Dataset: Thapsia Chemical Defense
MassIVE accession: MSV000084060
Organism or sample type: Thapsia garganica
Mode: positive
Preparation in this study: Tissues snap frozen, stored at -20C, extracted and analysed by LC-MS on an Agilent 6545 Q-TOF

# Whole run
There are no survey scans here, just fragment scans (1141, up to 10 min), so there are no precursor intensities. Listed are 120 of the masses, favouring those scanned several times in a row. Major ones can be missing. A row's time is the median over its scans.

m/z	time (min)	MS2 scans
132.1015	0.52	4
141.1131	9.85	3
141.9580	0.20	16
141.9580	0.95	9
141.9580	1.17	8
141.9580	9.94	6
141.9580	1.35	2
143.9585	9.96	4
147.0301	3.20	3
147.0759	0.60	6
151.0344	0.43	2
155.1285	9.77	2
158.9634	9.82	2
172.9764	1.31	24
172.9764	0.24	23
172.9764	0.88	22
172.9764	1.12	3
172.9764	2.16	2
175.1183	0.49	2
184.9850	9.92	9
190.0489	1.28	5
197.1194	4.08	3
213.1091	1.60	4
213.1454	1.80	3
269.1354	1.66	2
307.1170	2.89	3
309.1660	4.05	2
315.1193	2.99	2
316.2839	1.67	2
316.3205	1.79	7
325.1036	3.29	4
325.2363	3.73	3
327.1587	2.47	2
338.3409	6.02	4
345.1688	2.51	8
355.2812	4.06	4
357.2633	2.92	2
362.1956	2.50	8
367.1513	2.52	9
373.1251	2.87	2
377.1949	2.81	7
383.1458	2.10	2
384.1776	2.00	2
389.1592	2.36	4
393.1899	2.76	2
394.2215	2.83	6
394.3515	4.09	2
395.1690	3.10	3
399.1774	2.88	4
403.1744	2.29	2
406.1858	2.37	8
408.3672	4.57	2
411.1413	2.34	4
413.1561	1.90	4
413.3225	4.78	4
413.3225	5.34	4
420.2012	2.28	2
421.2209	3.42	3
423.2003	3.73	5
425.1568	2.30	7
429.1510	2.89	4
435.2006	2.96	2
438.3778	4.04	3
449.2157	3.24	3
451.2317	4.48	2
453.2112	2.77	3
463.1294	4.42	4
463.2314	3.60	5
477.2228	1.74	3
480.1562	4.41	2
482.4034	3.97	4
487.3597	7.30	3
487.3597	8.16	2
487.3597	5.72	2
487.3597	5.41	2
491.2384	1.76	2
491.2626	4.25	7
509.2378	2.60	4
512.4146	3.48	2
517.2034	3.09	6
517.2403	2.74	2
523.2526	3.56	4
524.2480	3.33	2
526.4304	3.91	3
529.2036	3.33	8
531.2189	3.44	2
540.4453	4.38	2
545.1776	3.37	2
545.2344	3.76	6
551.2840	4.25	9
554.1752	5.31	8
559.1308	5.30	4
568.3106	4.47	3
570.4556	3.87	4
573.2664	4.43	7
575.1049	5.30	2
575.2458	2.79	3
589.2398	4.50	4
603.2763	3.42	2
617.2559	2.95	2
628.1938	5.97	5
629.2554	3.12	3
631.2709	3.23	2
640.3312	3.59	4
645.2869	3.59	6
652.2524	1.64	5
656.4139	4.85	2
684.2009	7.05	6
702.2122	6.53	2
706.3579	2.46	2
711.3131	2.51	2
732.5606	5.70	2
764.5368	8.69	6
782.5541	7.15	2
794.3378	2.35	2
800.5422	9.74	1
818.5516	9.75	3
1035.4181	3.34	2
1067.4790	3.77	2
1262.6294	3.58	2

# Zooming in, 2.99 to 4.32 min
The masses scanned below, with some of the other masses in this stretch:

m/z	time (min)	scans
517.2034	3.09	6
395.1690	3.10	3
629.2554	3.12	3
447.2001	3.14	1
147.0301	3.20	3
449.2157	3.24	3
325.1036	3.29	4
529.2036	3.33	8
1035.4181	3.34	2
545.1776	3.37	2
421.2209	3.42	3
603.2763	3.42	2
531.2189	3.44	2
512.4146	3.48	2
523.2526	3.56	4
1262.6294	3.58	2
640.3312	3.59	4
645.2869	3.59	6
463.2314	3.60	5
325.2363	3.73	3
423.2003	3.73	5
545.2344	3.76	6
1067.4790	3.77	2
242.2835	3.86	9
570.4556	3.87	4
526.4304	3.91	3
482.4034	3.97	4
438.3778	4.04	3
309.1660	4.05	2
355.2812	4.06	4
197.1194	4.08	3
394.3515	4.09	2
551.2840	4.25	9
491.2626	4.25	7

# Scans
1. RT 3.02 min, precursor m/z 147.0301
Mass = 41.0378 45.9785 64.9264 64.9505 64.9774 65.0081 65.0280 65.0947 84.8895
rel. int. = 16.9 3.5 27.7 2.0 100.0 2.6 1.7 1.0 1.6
Likely inorganic or metal-containing ion.

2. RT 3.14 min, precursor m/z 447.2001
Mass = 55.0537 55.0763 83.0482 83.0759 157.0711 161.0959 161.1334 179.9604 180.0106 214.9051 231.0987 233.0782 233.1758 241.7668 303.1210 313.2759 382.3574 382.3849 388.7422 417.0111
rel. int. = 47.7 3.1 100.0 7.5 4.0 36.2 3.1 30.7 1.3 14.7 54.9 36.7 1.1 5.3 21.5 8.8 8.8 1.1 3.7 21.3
Ion formula probably C24H31O8+.
Assigned peaks:
303.1210 = C17H19O5+
161.0959 = C11H13O+
83.0482 = C5H7O+
55.0537 = C4H7+

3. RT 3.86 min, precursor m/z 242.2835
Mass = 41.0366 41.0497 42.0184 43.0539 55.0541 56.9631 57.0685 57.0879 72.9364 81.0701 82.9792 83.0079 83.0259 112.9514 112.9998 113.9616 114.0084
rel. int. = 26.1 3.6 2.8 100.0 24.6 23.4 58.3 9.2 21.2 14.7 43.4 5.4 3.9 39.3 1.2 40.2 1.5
The ion is C16H36N+.

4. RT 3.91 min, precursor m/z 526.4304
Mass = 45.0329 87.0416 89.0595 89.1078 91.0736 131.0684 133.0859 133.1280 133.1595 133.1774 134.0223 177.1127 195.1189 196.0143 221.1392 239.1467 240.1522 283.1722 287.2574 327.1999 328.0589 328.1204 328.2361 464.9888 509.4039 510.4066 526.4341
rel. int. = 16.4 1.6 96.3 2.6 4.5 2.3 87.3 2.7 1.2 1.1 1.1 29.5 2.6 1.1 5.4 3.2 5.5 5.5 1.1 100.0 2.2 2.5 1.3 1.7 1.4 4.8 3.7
Likely formula C27H56O8 ([M+NH4]+, ion C27H60NO8+).
Assigned peaks:
526.4341 = precursor
327.1999 = C14H31O8+
283.1722 = C12H27O7+
45.0329 = C2H5O+
Structure candidates for C27H56O8 [M+NH4]+, most likely first:
CCCCCCCCCCCCCOCCOCCOCCOCCOCCOCCOCCO 19%
CCCCCCCCCCCC(C)OCCOCCOCCOCCOCCOCCOCCO (in silico) 10%
other 71%

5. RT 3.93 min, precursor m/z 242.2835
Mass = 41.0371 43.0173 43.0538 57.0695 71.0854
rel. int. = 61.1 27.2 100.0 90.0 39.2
The ion is C16H36N+.
Assigned peaks:
71.0854 = C5H11+
57.0695 = C4H9+
43.0538 = C3H7+

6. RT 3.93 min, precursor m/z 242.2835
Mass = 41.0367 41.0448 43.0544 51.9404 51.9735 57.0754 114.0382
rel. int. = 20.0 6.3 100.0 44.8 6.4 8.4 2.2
The ion is C16H36N+.
Assigned peaks:
43.0544 = C3H7+

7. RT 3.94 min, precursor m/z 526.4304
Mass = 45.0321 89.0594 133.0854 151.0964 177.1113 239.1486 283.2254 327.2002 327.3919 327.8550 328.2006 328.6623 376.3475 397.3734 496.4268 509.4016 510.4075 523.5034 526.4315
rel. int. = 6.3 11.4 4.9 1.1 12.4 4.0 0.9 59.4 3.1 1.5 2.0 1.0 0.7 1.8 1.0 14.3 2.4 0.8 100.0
Likely formula C27H56O8 ([M+NH4]+, ion C27H60NO8+).
Assigned peaks:
526.4315 = precursor
509.4016 = C27H57O8+ (NH3 lost)
327.2002 = C14H31O8+
239.1486 = C10H23O6+

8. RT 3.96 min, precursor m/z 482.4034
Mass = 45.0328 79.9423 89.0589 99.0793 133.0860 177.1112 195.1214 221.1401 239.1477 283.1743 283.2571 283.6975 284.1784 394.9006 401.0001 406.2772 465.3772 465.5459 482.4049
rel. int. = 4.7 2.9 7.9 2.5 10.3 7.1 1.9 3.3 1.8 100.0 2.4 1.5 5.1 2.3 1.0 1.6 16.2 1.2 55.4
Likely formula C25H52O7 ([M+NH4]+, ion C25H56NO7+).
Assigned peaks:
482.4049 = precursor
465.3772 = C25H53O7+ (NH3 lost)
283.1743 = C12H27O7+
45.0328 = C2H5O+
Structure candidates for C25H52O7 [M+NH4]+, most likely first:
CCCCCCCCCCCCCOCCOCCOCCOCCOCCOCCO 20%
CCCCCCCCCCCC(C)OCCOCCOCCOCCOCCOCCO (in silico) 10%
other 70%

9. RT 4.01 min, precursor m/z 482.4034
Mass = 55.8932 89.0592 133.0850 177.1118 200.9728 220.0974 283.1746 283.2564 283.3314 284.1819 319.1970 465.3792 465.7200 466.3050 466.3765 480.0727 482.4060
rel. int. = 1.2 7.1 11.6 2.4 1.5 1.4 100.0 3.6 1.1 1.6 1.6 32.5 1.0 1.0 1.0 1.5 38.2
Likely formula C25H52O7 ([M+NH4]+, ion C25H56NO7+).
Assigned peaks:
482.4060 = precursor
465.3792 = C25H53O7+ (NH3 lost)
283.1746 = C12H27O7+
Structure candidates for C25H52O7 [M+NH4]+, most likely first:
CCCCCCCCCCCCCOCCOCCOCCOCCOCCOCCO 20%
CCCCCCCCCCCC(C)OCCOCCOCCOCCOCCOCCO (in silico) 10%
other 70%

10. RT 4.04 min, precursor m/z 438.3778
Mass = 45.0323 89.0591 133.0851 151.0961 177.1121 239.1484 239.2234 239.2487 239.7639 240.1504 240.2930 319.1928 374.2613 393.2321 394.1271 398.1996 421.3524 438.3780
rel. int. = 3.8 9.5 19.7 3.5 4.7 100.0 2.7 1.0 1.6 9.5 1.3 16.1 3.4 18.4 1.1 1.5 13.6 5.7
Likely formula C23H48O6 ([M+NH4]+, ion C23H52NO6+).
Assigned peaks:
438.3780 = precursor
421.3524 = C23H49O6+ (NH3 lost)
239.1484 = C10H23O6+
Structure candidates for C23H48O6 [M+NH4]+, most likely first:
2-[2-[2-[2-(2-tridecoxyethoxy)ethoxy]ethoxy]ethoxy]ethanol, CCCCCCCCCCCCCOCCOCCOCCOCCOCCO 20%
CCCCCCCCCCCC(C)OCCOCCOCCOCCOCCO (in silico) 8%
CC(C)CC(C)CCCC(C)CCOCCOCCOCCOCCOCCO 3%
other 69%

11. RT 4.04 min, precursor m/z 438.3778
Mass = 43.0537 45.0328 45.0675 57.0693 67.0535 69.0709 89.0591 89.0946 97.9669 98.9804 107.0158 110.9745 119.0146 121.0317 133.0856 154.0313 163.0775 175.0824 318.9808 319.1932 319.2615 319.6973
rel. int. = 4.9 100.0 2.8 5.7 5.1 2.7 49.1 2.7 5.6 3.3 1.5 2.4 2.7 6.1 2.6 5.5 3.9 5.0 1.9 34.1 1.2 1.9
Likely formula C23H48O6 ([M+NH4]+, ion C23H52NO6+).
Assigned peaks:
67.0535 = C5H7+
57.0693 = C4H9+
45.0328 = C2H5O+
43.0537 = C3H7+
Structure candidates for C23H48O6 [M+NH4]+, most likely first:
2-[2-[2-[2-(2-tridecoxyethoxy)ethoxy]ethoxy]ethoxy]ethanol, CCCCCCCCCCCCCOCCOCCOCCOCCOCCO 45%
other 55%

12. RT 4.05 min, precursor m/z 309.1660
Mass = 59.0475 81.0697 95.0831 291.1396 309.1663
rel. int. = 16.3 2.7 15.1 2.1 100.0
Ion formula probably C15H26NaO5+.

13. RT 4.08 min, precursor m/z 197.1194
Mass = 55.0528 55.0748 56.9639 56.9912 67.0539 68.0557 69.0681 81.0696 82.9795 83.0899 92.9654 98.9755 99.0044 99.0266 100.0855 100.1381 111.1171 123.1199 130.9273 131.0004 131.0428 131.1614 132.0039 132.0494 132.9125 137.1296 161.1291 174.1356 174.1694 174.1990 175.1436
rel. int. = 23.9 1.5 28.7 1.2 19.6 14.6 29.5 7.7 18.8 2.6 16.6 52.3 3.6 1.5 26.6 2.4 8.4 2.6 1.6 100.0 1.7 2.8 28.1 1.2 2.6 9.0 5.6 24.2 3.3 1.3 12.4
Low-mass fragments fit 111.1171 C8H15+. No confident formula. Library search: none.

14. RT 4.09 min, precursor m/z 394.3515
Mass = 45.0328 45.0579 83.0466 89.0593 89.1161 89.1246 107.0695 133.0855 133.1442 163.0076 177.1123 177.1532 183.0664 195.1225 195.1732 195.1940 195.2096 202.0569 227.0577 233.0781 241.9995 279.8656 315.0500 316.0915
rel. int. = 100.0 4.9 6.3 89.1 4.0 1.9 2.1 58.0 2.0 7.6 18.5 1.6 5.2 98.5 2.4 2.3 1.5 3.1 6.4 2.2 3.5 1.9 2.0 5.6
Likely formula C21H44O5 ([M+NH4]+, ion C21H48NO5+). Likely class: Organooxygen compounds.
Assigned peaks:
195.1225 = C8H19O5+
45.0328 = C2H5O+
Structure candidates for C21H44O5 [M+NH4]+, most likely first:
2-[2-[2-(2-tridecoxyethoxy)ethoxy]ethoxy]ethanol, CCCCCCCCCCCCCOCCOCCOCCOCCO 13%
2-[2-[2-(2-tridecan-7-yloxyethoxy)ethoxy]ethoxy]ethanol, CCCCCCC(CCCCCC)OCCOCCOCCOCCO 6%
CCCCCCCCCCCC(C)OCCOCCOCCOCCO (in silico) 4%
other 77%

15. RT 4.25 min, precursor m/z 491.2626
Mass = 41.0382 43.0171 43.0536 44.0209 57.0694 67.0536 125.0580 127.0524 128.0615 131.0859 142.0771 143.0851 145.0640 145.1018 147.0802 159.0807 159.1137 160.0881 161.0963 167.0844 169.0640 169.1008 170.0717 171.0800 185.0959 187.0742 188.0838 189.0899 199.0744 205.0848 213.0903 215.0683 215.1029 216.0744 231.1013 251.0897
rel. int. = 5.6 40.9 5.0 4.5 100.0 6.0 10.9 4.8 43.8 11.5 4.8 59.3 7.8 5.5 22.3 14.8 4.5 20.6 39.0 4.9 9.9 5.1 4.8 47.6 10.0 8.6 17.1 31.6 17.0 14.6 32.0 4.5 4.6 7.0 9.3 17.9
The ion is C27H39O8+.
Assigned peaks:
251.0897 = C13H15O5+
231.1013 = C14H15O3+
215.0683 = C13H11O3+
213.0903 = C14H13O2+
205.0848 = C12H13O3+
199.0744 = C13H11O2+
189.0899 = C12H13O2+
188.0838 = C12H12O2+•
187.0742 = C12H11O2+
185.0959 = C13H13O+
171.0800 = C12H11O+
169.1008 = C13H13+
169.0640 = C12H9O+
167.0844 = C13H11+
161.0963 = C11H13O+
160.0881 = C11H12O+•
159.0807 = C11H11O+
147.0802 = C10H11O+
145.1018 = C11H13+
145.0640 = C10H9O+
143.0851 = C11H11+
131.0859 = C10H11+
128.0615 = C10H8+•
67.0536 = C5H7+
57.0694 = C4H9+
43.0536 = C3H7+
43.0171 = C2H3O+
41.0382 = C3H5+

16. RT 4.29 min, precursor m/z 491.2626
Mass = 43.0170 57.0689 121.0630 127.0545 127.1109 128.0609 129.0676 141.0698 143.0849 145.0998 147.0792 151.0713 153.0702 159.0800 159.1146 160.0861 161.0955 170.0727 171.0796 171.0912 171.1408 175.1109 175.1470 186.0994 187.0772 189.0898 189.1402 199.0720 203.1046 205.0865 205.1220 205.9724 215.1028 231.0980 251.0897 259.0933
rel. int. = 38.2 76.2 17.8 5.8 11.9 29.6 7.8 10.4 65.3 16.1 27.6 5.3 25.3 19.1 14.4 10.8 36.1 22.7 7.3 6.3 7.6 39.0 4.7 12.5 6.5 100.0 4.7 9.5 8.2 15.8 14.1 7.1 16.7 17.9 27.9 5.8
The ion is C27H39O8+.
Assigned peaks:
251.0897 = C13H15O5+
205.1220 = C13H17O2+
205.0865 = C12H13O3+
203.1046 = C13H15O2+
189.0898 = C12H13O2+
175.1470 = C13H19+
175.1109 = C12H15O+
171.0796 = C12H11O+
170.0727 = C12H10O+•
161.0955 = C11H13O+
159.0800 = C11H11O+
153.0702 = C12H9+
147.0792 = C10H11O+
145.0998 = C11H13+
143.0849 = C11H11+
141.0698 = C11H9+
128.0609 = C10H8+•
127.1109 = C8H15O+
127.0545 = C10H7+
57.0689 = C4H9+
43.0170 = C2H3O+

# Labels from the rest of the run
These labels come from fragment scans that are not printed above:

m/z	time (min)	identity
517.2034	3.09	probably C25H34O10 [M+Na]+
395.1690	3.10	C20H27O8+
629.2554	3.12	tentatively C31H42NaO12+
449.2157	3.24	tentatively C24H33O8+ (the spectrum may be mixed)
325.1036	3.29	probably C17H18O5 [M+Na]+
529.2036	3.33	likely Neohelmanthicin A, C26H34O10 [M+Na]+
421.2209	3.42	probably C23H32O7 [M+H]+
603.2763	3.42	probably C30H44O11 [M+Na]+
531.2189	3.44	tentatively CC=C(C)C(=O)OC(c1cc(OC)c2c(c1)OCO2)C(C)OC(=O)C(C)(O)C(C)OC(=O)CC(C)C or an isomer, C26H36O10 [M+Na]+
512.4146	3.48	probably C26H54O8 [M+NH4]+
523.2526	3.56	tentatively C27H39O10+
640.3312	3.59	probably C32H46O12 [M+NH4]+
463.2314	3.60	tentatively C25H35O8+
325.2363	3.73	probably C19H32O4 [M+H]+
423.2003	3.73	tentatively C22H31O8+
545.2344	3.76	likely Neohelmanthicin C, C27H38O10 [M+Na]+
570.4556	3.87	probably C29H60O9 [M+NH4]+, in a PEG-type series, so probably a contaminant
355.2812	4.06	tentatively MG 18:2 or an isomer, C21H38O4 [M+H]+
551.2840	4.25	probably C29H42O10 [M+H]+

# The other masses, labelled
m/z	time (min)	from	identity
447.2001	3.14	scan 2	tentatively C24H31O8+
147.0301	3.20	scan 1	probably an inorganic or metal-containing ion
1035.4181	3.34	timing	probably [2M+Na]+ of the molecule that gives 529.2036 (likely Neohelmanthicin A)
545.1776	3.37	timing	probably [M+K]+ of the molecule that gives 529.2036 (likely Neohelmanthicin A)
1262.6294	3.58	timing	probably [2M+NH4]+ of the molecule that gives 640.3312 (C32H46O12)
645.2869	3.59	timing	probably [M+Na]+ of the molecule that gives 640.3312 (C32H46O12)
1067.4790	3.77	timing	probably [2M+Na]+ of the molecule that gives 545.2344 (likely Neohelmanthicin C)
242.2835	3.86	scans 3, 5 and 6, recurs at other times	probably C16H36N+ (perhaps background, or a peak's tail)
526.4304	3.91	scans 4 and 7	probably C27H56O8 [M+NH4]+, in a PEG-type series, so probably a contaminant
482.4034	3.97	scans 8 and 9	probably C25H52O7 [M+NH4]+, in a PEG-type series, so probably a contaminant
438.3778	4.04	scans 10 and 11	probably C23H48O6 [M+NH4]+, in a PEG-type series, so probably a contaminant
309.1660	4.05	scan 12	tentatively C15H26NaO5+
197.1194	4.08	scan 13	unassigned
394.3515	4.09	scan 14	probably C21H44O5 [M+NH4]+, in a PEG-type series, so probably a contaminant
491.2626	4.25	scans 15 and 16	C27H39O8+

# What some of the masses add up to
- At 3.33 min, 3 masses probably come from one molecule, likely Neohelmanthicin A (C26H34O10): 529.2036 [M+Na]+, 545.1776 [M+K]+ and 1035.4181 [2M+Na]+.
- At 3.59 min, 3 masses probably come from one molecule, C32H46O12: 640.3312 [M+NH4]+, 645.2869 [M+Na]+ and 1262.6294 [2M+NH4]+.
- At 3.76 min, 2 masses probably come from one molecule, likely Neohelmanthicin C (C27H38O10): 545.2344 [M+Na]+ and 1067.4790 [2M+Na]+.